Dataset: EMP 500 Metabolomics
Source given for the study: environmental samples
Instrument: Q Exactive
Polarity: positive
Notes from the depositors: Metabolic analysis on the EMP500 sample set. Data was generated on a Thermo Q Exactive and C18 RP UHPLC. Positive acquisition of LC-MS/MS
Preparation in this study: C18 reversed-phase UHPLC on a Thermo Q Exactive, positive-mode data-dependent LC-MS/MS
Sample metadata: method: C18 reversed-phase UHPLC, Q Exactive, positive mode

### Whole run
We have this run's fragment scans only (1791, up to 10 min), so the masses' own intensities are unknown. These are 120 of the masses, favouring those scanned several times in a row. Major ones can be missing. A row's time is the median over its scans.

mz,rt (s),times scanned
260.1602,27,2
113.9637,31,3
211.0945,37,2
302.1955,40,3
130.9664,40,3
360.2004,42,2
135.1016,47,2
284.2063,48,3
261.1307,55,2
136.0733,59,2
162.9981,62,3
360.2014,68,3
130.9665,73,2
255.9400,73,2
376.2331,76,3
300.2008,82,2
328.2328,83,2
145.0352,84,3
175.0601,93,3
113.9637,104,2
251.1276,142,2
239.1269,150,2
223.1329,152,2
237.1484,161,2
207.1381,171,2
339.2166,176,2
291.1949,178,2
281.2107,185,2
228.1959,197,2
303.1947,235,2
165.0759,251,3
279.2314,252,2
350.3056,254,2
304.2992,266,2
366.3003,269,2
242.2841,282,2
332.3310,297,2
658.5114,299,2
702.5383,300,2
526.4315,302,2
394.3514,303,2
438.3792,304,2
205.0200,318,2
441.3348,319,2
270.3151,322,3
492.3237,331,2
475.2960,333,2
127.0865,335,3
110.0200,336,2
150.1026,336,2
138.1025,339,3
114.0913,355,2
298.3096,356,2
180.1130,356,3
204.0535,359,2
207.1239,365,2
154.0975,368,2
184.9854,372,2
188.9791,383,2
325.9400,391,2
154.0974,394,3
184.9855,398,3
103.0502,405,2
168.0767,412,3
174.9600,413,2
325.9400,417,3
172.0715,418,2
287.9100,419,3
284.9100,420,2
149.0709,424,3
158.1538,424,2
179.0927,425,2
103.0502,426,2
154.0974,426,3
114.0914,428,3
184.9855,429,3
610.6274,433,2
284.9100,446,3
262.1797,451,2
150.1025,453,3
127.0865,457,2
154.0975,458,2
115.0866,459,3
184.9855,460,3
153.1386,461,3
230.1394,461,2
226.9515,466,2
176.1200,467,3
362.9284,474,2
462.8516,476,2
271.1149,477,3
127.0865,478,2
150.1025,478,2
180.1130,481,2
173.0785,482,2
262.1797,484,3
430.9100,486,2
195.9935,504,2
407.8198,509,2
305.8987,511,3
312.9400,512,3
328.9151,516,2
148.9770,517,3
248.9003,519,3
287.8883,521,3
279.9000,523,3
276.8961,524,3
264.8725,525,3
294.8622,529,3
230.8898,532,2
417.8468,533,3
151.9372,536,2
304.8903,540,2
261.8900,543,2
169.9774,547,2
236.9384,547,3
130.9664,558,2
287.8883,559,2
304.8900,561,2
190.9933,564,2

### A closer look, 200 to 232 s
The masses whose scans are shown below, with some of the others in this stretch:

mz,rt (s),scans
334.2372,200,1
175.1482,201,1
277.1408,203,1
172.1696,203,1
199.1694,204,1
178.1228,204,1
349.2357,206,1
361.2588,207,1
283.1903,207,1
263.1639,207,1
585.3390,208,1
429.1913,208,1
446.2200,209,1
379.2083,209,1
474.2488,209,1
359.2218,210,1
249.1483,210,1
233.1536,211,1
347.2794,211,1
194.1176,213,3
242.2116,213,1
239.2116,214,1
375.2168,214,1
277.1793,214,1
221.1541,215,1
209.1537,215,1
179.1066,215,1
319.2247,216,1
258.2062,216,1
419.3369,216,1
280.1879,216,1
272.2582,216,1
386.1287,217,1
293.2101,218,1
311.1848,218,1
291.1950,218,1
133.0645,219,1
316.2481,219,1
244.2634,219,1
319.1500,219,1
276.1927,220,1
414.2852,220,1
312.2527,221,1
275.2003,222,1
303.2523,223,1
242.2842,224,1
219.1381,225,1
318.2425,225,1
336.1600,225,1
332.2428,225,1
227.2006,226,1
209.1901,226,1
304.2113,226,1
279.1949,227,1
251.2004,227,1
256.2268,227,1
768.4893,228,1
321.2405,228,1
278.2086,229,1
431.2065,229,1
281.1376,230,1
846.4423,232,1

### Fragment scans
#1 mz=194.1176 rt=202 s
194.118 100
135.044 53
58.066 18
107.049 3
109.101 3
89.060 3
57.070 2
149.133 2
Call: Likely formula C11H16NO2 ([M]+, ion C11H16NO2+).
Peak formulas, by exact mass: 57.070 = C4H9+; 58.066 = C3H8N+; 107.049 = C7H7O+ (C4H9NO lost); 109.101 = C8H13+ (C3H3NO2 lost); 135.044 = C8H7O2+ (C3H9N lost); 194.118 = C11H16NO2+ precursor
Candidates for C11H16NO2 [M]+, with the chance of each: (4-carboxyphenyl)methyl-trimethylazanium, C[N+](C)(C)Cc1ccc(C(=O)O)cc1 (57%); (3-carboxyphenyl)methyl-trimethylazanium, C[N+](C)(C)Cc1cccc(C(=O)O)c1 (6%); other (37%)

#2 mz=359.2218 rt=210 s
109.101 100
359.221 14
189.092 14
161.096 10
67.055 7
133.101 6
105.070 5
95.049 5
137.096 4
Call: Composition C22H31O4+; not identified further.
Peak formulas, by exact mass: 67.055 = C5H7+; 95.049 = C6H7O+; 105.070 = C8H9+; 109.101 = C8H13+; 133.101 = C10H13+; 137.096 = C9H13O+; 161.096 = C11H13O+; 189.092 = C12H13O2+; 359.221 = C22H31O4+ precursor

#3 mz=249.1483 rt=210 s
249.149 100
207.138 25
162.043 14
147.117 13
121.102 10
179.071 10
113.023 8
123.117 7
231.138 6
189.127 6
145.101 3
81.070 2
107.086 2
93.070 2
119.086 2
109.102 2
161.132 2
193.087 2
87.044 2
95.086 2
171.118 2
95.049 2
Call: Composition C15H21O3+; not identified further.
Peak formulas, by exact mass: 81.070 = C6H9+; 87.044 = C4H7O2+; 93.070 = C7H9+; 95.049 = C6H7O+; 95.086 = C7H11+; 107.086 = C8H11+; 109.102 = C8H13+; 113.023 = C5H5O3+; 119.086 = C9H11+; 121.102 = C9H13+; 123.117 = C9H15+; 145.101 = C11H13+; 147.117 = C11H15+; 161.132 = C12H17+ (C3H4O3 lost); 171.118 = C13H15+ (C2H6O3 lost); 179.071 = C10H11O3+ (C5H10 lost); 189.127 = C13H17O+ (C2H4O2 lost); 193.087 = C11H13O3+ (C4H8 lost); 207.138 = C13H19O2+ (C2H2O lost); 231.138 = C15H19O2+ (H2O lost); 249.149 = C15H21O3+ precursor

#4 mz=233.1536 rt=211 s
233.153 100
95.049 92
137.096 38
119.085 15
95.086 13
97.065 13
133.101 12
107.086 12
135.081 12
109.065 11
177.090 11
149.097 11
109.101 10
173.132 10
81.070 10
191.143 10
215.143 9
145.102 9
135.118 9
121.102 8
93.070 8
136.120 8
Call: Composition C15H21O2+; not identified further.
Peak formulas, by exact mass: 81.070 = C6H9+; 93.070 = C7H9+; 95.049 = C6H7O+; 95.086 = C7H11+; 97.065 = C6H9O+; 107.086 = C8H11+; 109.065 = C7H9O+; 109.101 = C8H13+; 119.085 = C9H11+; 121.102 = C9H13+; 133.101 = C10H13+; 135.081 = C9H11O+ (C6H10O lost); 135.118 = C10H15+ (C5H6O2 lost); 137.096 = C9H13O+ (C6H8O lost); 145.102 = C11H13+ (C4H8O2 lost); 149.097 = C10H13O+ (C5H8O lost); 173.132 = C13H17+ (C2H4O2 lost); 177.090 = C11H13O2+ (C4H8 lost); 191.143 = C13H19O+ (C2H2O lost); 215.143 = C15H19O+ (H2O lost); 233.153 = C15H21O2+ precursor

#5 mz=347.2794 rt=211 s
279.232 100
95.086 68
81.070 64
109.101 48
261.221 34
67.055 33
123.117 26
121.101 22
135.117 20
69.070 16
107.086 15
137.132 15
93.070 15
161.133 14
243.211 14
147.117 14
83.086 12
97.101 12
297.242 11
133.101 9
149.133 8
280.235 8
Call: Likely formula C19H38O5 ([M+H]+, ion C19H39O5+). Class: Fatty Acyls.
Peak formulas, by exact mass: 67.055 = C5H7+; 69.070 = C5H9+; 81.070 = C6H9+; 83.086 = C6H11+; 93.070 = C7H9+; 95.086 = C7H11+; 97.101 = C7H13+; 107.086 = C8H11+; 109.101 = C8H13+; 121.101 = C9H13+; 123.117 = C9H15+; 133.101 = C10H13+; 135.117 = C10H15+; 137.132 = C10H17+; 147.117 = C11H15+; 149.133 = C11H17+; 161.133 = C12H17+; 243.211 = C18H27+; 261.221 = C18H29O+; 279.232 = C18H31O2+; 297.242 = C18H33O3+
Candidates for C19H38O5 [M+H]+, with the chance of each: methyl 9,10,18-trihydroxyoctadecanoate, COC(=O)CCCCCCCC(O)C(O)CCCCCCCCO (4%); 9,18-dihydroxy-10-methoxyoctadecanoic acid, COC(CCCCCCCCO)C(O)CCCCCCCC(=O)O (4%); 10,18-dihydroxy-9-methoxyoctadecanoic acid, COC(CCCCCCCC(=O)O)C(O)CCCCCCCCO (4%); other (88%)

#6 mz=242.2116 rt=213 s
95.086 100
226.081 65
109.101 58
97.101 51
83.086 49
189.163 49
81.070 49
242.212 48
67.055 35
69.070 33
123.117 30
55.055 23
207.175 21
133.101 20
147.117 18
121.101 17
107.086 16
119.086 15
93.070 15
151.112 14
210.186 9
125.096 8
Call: Composition C14H28NO2+; not identified further.
Peak formulas, by exact mass: 55.055 = C4H7+; 67.055 = C5H7+; 69.070 = C5H9+; 81.070 = C6H9+; 83.086 = C6H11+; 93.070 = C7H9+; 95.086 = C7H11+; 97.101 = C7H13+; 107.086 = C8H11+; 109.101 = C8H13+; 119.086 = C9H11+; 121.101 = C9H13+; 123.117 = C9H15+; 125.096 = C8H13O+; 133.101 = C10H13+; 147.117 = C11H15+; 189.163 = C14H21+ (2 H2O + NH3 lost); 207.175 = C14H23O+ (H2O + NH3 lost); 210.186 = C13H24NO+ (CH4O lost); 242.212 = C14H28NO2+ precursor

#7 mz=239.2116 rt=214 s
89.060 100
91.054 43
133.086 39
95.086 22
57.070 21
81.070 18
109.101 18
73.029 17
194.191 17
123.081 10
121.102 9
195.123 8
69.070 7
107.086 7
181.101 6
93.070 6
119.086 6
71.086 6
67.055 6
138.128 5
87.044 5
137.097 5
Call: Best ion formula, uncertain: C14H27N2O+. A better scan would help confirm this. Much of the strong signal is not assigned to this ion.

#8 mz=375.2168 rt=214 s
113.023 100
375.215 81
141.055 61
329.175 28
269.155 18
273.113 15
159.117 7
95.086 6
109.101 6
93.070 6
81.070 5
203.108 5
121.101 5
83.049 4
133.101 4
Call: Composition C22H31O5+; not identified further.
Peak formulas, by exact mass: 81.070 = C6H9+; 83.049 = C5H7O+; 93.070 = C7H9+; 95.086 = C7H11+; 109.101 = C8H13+; 113.023 = C5H5O3+; 121.101 = C9H13+; 133.101 = C10H13+; 141.055 = C7H9O3+; 159.117 = C12H15+; 203.108 = C13H15O2+; 269.155 = C18H21O2+; 273.113 = C16H17O4+; 329.175 = C20H25O4+ (C2H6O lost); 375.215 = C22H31O5+ precursor

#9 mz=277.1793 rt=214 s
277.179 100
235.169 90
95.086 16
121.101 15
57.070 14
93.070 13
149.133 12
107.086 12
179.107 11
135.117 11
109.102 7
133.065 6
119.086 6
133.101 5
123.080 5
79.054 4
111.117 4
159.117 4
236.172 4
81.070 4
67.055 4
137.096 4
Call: Composition C17H25O3+; not identified further.
Peak formulas, by exact mass: 57.070 = C4H9+; 67.055 = C5H7+; 79.054 = C6H7+; 81.070 = C6H9+; 93.070 = C7H9+; 95.086 = C7H11+; 107.086 = C8H11+; 109.102 = C8H13+; 111.117 = C8H15+; 119.086 = C9H11+; 121.101 = C9H13+; 123.080 = C8H11O+; 133.065 = C9H9O+; 133.101 = C10H13+; 135.117 = C10H15+; 137.096 = C9H13O+; 149.133 = C11H17+; 159.117 = C12H15+; 179.107 = C11H15O2+ (C6H10O lost); 235.169 = C15H23O2+ (C2H2O lost); 277.179 = C17H25O3+ precursor

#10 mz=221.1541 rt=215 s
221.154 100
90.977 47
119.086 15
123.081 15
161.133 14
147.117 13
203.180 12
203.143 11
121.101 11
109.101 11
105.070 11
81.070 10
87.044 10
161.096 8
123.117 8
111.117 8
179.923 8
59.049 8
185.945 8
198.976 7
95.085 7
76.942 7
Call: Likely formula C14H20O2 ([M+H]+, ion C14H21O2+).
Peak formulas, by exact mass: 59.049 = C3H7O+; 81.070 = C6H9+; 87.044 = C4H7O2+; 95.085 = C7H11+; 105.070 = C8H9+; 109.101 = C8H13+; 111.117 = C8H15+; 119.086 = C9H11+; 121.101 = C9H13+; 123.081 = C8H11O+ (C6H10O lost); 123.117 = C9H15+ (C5H6O2 lost); 147.117 = C11H15+ (C3H6O2 lost); 161.096 = C11H13O+ (C3H8O lost); 161.133 = C12H17+ (C2H4O2 lost); 203.143 = C14H19O+ (H2O lost); 221.154 = C14H21O2+ precursor
Candidates for C14H20O2 [M+H]+, with the chance of each: (4-methyl-8-methylidene-2-adamantyl) acetate, C=C1C2CC3CC1C(OC(C)=O)C(C2)C3C (11%); 4-methyl-2-(2,6,6-trimethylcyclohexen-1-yl)-2H-furan-5-one, CC1=CC(C2=C(C)CCCC2(C)C)OC1=O (6%); C=C1CC2(CC(C)CCC2C(=C)C)OC1=O (4%); C=C1CC(OC(C)=O)CCC2=C(C)CCC12 (4%); other (75%)

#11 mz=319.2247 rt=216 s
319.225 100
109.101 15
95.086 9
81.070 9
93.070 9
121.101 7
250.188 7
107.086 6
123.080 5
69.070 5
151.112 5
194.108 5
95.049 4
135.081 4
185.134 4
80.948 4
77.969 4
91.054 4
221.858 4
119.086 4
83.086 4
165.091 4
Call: Composition C18H32NaO3+; not identified further. Another ion of the same compound would help confirm this.
Peak formulas, by exact mass: 69.070 = C5H9+; 81.070 = C6H9+; 83.086 = C6H11+; 91.054 = C7H7+; 93.070 = C7H9+; 95.049 = C6H7O+; 95.086 = C7H11+; 107.086 = C8H11+; 109.101 = C8H13+; 119.086 = C9H11+; 121.101 = C9H13+; 123.080 = C8H11O+; 135.081 = C9H11O+; 151.112 = C10H15O+; 165.091 = C10H13O2+; 319.225 = C18H32NaO3+ precursor

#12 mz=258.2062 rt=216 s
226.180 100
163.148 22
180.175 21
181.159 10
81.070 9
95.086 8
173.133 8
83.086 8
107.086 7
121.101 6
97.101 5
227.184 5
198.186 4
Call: Likely formula C14H27NO3 ([M+H]+, ion C14H28NO3+). Class: Fatty Acyls.
Peak formulas, by exact mass: 81.070 = C6H9+; 83.086 = C6H11+; 95.086 = C7H11+; 97.101 = C7H13+; 107.086 = C8H11+; 121.101 = C9H13+; 163.148 = C12H19+; 173.133 = C13H17+; 180.175 = C12H22N+ (C2H6O3 lost); 181.159 = C12H21O+ (C2H7NO2 lost); 198.186 = C12H24NO+ (C2H4O2 lost); 226.180 = C13H24NO2+ (CH4O lost)
Candidates for C14H27NO3 [M+H]+, with the chance of each: COC(=O)CCCCCCCCCCCC(N)=O (in silico) (9%); 14-amino-14-oxotetradecanoic acid, NC(=O)CCCCCCCCCCCCC(=O)O (in silico) (3%); other (88%)

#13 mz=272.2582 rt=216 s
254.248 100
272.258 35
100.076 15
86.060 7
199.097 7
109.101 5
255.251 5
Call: Likely formula C16H33NO2 ([M+H]+, ion C16H34NO2+).
Peak formulas, by exact mass: 86.060 = C4H8NO+; 100.076 = C5H10NO+; 109.101 = C8H13+; 254.248 = C16H32NO+ (H2O lost); 272.258 = C16H34NO2+ precursor
Candidates for C16H33NO2 [M+H]+, with the chance of each: CCCCCCCCCCCCN1CCOC(O)C1 (in silico) (11%); other (89%)

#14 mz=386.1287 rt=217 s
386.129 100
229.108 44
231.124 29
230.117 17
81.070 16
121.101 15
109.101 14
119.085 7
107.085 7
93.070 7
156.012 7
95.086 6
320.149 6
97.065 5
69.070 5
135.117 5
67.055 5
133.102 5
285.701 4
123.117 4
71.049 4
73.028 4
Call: Likely formula C18H19N5O3S ([M+H]+, ion C18H20N5O3S+).
Peak formulas, by exact mass: 67.055 = C5H7+; 69.070 = C5H9+; 71.049 = C4H7O+; 73.028 = C3H5O2+; 81.070 = C6H9+; 93.070 = C7H9+; 95.086 = C7H11+; 97.065 = C6H9O+; 107.085 = C8H11+; 109.101 = C8H13+; 119.085 = C9H11+; 121.101 = C9H13+; 123.117 = C9H15+; 133.102 = C10H13+; 135.117 = C10H15+; 156.012 = C6H6NO2S+; 229.108 = C12H13N4O+; 231.124 = C12H15N4O+; 386.129 = C18H20N5O3S+ precursor
Candidates for C18H19N5O3S [M+H]+, with the chance of each: Nc1ccc(S(=O)(=O)Nc2nc3ccccc3nc2N2CCOCC2)cc1 (16%); other (84%)

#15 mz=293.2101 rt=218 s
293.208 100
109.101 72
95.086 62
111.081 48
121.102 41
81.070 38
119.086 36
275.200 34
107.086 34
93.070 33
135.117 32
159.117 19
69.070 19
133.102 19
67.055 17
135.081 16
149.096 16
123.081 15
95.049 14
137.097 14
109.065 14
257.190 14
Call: Composition C18H29O3+; not identified further.
Peak formulas, by exact mass: 67.055 = C5H7+; 69.070 = C5H9+; 81.070 = C6H9+; 93.070 = C7H9+; 95.049 = C6H7O+; 95.086 = C7H11+; 107.086 = C8H11+; 109.065 = C7H9O+; 109.101 = C8H13+; 111.081 = C7H11O+; 119.086 = C9H11+; 121.102 = C9H13+; 123.081 = C8H11O+; 133.102 = C10H13+; 135.081 = C9H11O+; 135.117 = C10H15+; 137.097 = C9H13O+; 149.096 = C10H13O+; 159.117 = C12H15+; 257.190 = C18H25O+ (2 H2O lost); 275.200 = C18H27O2+ (H2O lost); 293.208 = C18H29O3+ precursor

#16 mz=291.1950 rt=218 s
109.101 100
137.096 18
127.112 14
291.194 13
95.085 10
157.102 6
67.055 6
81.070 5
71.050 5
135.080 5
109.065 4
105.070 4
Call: Composition C18H27O3+; not identified further.
Peak formulas, by exact mass: 67.055 = C5H7+; 71.050 = C4H7O+; 81.070 = C6H9+; 95.085 = C7H11+; 105.070 = C8H9+; 109.065 = C7H9O+; 109.101 = C8H13+; 127.112 = C8H15O+; 135.080 = C9H11O+; 137.096 = C9H13O+; 157.102 = C12H13+; 291.194 = C18H27O3+ precursor

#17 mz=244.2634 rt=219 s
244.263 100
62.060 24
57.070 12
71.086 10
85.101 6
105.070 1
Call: Composition C15H34NO+; not identified further.
Peak formulas, by exact mass: 57.070 = C4H9+; 62.060 = C2H8NO+; 71.086 = C5H11+; 85.101 = C6H13+; 244.263 = C15H34NO+ precursor

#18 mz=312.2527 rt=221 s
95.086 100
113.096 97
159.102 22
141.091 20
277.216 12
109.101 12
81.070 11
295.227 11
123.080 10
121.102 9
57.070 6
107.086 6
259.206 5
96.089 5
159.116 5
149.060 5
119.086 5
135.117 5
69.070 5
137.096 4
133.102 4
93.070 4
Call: Composition C18H34NO3+; not identified further.
Peak formulas, by exact mass: 57.070 = C4H9+; 69.070 = C5H9+; 81.070 = C6H9+; 93.070 = C7H9+; 95.086 = C7H11+; 107.086 = C8H11+; 109.101 = C8H13+; 113.096 = C7H13O+; 119.086 = C9H11+; 121.102 = C9H13+; 123.080 = C8H11O+; 133.102 = C10H13+; 135.117 = C10H15+; 137.096 = C9H13O+; 141.091 = C8H13O2+; 149.060 = C9H9O2+; 159.102 = C8H15O3+; 259.206 = C18H27O+ (2 H2O + NH3 lost); 277.216 = C18H29O2+ (H2O + NH3 lost); 295.227 = C18H31O3+ (NH3 lost)

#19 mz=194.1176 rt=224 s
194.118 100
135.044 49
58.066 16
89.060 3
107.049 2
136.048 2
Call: Likely formula C11H16NO2 ([M]+, ion C11H16NO2+).
Peak formulas, by exact mass: 58.066 = C3H8N+; 107.049 = C7H7O+ (C4H9NO lost); 135.044 = C8H7O2+ (C3H9N lost); 194.118 = C11H16NO2+ precursor
Candidates for C11H16NO2 [M]+, with the chance of each: (4-carboxyphenyl)methyl-trimethylazanium, C[N+](C)(C)Cc1ccc(C(=O)O)cc1 (57%); (3-carboxyphenyl)methyl-trimethylazanium, C[N+](C)(C)Cc1cccc(C(=O)O)c1 (6%); other (37%)

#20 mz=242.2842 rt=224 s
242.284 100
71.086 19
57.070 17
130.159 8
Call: Composition C16H36N+; not identified further. Class: Organonitrogen compounds.
Peak formulas, by exact mass: 57.070 = C4H9+; 71.086 = C5H11+; 130.159 = C8H20N+; 242.284 = C16H36N+ precursor

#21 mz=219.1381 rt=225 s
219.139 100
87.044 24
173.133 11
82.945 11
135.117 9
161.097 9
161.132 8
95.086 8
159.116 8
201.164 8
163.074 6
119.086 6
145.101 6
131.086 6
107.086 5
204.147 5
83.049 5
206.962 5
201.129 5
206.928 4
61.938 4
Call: Composition C14H19O2+; not identified further.
Peak formulas, by exact mass: 83.049 = C5H7O+; 87.044 = C4H7O2+; 95.086 = C7H11+; 107.086 = C8H11+; 119.086 = C9H11+; 131.086 = C10H11+ (C4H8O2 lost); 135.117 = C10H15+ (C4H4O2 lost); 145.101 = C11H13+ (C3H6O2 lost); 159.116 = C12H15+ (C2H4O2 lost); 161.097 = C11H13O+ (C3H6O lost); 161.132 = C12H17+ (C2H2O2 lost); 173.133 = C13H17+ (CH2O2 lost); 201.129 = C14H17O+ (H2O lost); 219.139 = C14H19O2+ precursor

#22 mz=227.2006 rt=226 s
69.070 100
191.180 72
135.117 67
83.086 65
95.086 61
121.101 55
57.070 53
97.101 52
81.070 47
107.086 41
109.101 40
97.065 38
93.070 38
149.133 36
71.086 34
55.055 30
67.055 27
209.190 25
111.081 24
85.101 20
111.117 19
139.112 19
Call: Composition C14H27O2+; not identified further.
Peak formulas, by exact mass: 55.055 = C4H7+; 57.070 = C4H9+; 67.055 = C5H7+; 69.070 = C5H9+; 71.086 = C5H11+; 81.070 = C6H9+; 83.086 = C6H11+; 85.101 = C6H13+; 93.070 = C7H9+; 95.086 = C7H11+; 97.065 = C6H9O+; 97.101 = C7H13+; 107.086 = C8H11+; 109.101 = C8H13+; 111.081 = C7H11O+; 111.117 = C8H15+; 121.101 = C9H13+; 139.112 = C9H15O+ (C5H12O lost); 149.133 = C11H17+; 191.180 = C14H23+ (2 H2O lost); 209.190 = C14H25O+ (H2O lost)

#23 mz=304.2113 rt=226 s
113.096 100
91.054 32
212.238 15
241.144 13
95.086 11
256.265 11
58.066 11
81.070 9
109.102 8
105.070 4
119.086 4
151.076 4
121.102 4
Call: Best ion formula, uncertain: C15H30NO5+. Another ion of the same compound would help confirm this.
Peak formulas, by exact mass: 58.066 = C3H8N+; 81.070 = C6H9+; 91.054 = C7H7+; 95.086 = C7H11+; 105.070 = C8H9+; 109.102 = C8H13+; 113.096 = C7H13O+; 119.086 = C9H11+; 121.102 = C9H13+; 151.076 = C9H11O2+; 241.144 = C13H21O4+

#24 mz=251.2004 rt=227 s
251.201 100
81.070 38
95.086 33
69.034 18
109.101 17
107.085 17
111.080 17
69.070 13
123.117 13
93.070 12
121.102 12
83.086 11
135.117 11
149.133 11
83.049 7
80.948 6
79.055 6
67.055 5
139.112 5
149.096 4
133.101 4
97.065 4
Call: Composition C16H27O2+; not identified further. Class: Fatty Acyls.
Peak formulas, by exact mass: 67.055 = C5H7+; 69.034 = C4H5O+; 69.070 = C5H9+; 79.055 = C6H7+; 81.070 = C6H9+; 83.049 = C5H7O+; 83.086 = C6H11+; 93.070 = C7H9+; 95.086 = C7H11+; 97.065 = C6H9O+; 107.085 = C8H11+; 109.101 = C8H13+; 111.080 = C7H11O+; 121.102 = C9H13+; 123.117 = C9H15+; 133.101 = C10H13+; 135.117 = C10H15+; 139.112 = C9H15O+; 149.096 = C10H13O+; 149.133 = C11H17+; 251.201 = C16H27O2+ precursor

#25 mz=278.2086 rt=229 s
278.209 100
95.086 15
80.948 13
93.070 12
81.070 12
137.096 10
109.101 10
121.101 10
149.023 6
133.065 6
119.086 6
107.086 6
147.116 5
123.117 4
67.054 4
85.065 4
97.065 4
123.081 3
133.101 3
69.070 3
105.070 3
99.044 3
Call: Best ion formula, uncertain: C15H29NNaO2+. Another ion of the same compound would help confirm this.
Peak formulas, by exact mass: 67.054 = C5H7+; 69.070 = C5H9+; 81.070 = C6H9+; 85.065 = C5H9O+; 93.070 = C7H9+; 95.086 = C7H11+; 97.065 = C6H9O+; 99.044 = C5H7O2+; 105.070 = C8H9+; 107.086 = C8H11+; 109.101 = C8H13+; 119.086 = C9H11+; 121.101 = C9H13+; 123.081 = C8H11O+; 123.117 = C9H15+; 133.101 = C10H13+; 137.096 = C9H13O+; 147.116 = C11H15+; 278.209 = C15H29NNaO2+ precursor

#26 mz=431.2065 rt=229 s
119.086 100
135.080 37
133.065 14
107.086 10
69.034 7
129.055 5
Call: Best ion formula, uncertain: C24H31O7+.
Peak formulas, by exact mass: 69.034 = C4H5O+; 107.086 = C8H11+; 119.086 = C9H11+; 129.055 = C6H9O3+; 133.065 = C9H9O+; 135.080 = C9H11O+

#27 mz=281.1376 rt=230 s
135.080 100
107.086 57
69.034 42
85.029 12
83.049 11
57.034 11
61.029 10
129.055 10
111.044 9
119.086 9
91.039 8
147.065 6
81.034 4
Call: Composition C15H21O5+; not identified further.
Peak formulas, by exact mass: 57.034 = C3H5O+; 61.029 = C2H5O2+; 69.034 = C4H5O+; 81.034 = C5H5O+; 83.049 = C5H7O+; 85.029 = C4H5O2+; 91.039 = C3H7O3+; 107.086 = C8H11+; 111.044 = C6H7O2+; 119.086 = C9H11+; 129.055 = C6H9O3+; 135.080 = C9H11O+; 147.065 = C6H11O4+
Candidates for C15H22O6 [M+H-H2O]+, with the chance of each: Cc1ccc(C2OC(CO)C(O)C(C(O)CO)O2)cc1C (27%); Cc1ccc(C2OCC(O)C(C(O)C(O)CO)O2)cc1C (9%); Cc1ccc(C2OCC(O)C(C(O)C(O)CO)O2)c(C)c1 (7%); other (57%)

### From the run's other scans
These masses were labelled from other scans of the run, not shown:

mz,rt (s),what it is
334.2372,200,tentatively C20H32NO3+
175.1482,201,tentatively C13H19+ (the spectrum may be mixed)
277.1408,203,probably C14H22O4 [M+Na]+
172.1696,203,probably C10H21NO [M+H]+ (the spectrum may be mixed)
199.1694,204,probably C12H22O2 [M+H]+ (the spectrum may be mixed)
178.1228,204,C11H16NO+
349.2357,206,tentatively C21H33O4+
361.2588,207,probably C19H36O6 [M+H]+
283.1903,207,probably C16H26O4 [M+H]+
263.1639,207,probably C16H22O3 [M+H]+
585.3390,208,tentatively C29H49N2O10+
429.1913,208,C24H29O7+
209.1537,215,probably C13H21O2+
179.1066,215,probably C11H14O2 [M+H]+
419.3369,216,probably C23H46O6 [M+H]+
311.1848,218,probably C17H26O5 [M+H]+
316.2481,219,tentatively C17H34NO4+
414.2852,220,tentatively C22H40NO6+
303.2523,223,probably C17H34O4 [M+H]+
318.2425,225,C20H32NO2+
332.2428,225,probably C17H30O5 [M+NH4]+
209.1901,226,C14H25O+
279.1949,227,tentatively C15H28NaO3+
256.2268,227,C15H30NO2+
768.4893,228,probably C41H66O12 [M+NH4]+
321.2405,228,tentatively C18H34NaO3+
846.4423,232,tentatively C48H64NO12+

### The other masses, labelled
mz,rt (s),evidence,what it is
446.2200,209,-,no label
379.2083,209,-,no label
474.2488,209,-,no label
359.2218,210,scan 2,C22H31O4+
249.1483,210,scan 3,C15H21O3+
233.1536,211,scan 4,C15H21O2+
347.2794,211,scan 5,probably C19H38O5 [M+H]+
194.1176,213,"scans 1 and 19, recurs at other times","probably C11H16NO2 [M]+ (perhaps background, or a peak's tail)"
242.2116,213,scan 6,C14H28NO2+
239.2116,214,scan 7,tentatively C14H27N2O+ (the spectrum may be mixed)
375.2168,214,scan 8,C22H31O5+
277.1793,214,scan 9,C17H25O3+
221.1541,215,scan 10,probably C14H20O2 [M+H]+
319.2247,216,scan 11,probably C18H32NaO3+
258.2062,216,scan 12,probably C14H27NO3 [M+H]+
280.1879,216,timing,probably [M+Na]+ of the molecule that gives 258.2062 (C14H27NO3)
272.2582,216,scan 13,probably C16H33NO2 [M+H]+
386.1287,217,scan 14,probably C18H19N5O3S [M+H]+
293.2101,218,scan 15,C18H29O3+
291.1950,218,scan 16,C18H27O3+
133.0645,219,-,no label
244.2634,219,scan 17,C15H34NO+
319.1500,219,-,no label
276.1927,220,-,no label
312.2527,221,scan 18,C18H34NO3+
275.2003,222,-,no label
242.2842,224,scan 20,C16H36N+
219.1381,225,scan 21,C14H19O2+
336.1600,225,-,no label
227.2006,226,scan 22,C14H27O2+
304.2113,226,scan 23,tentatively C15H30NO5+
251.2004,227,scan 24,C16H27O2+
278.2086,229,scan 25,tentatively C15H29NNaO2+
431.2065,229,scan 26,tentatively C24H31O7+
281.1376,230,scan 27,C15H21O5+

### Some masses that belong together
- At 216 s, 2 masses probably come from one molecule, C14H27NO3: 258.2062 [M+H]+ and 280.1879 [M+Na]+.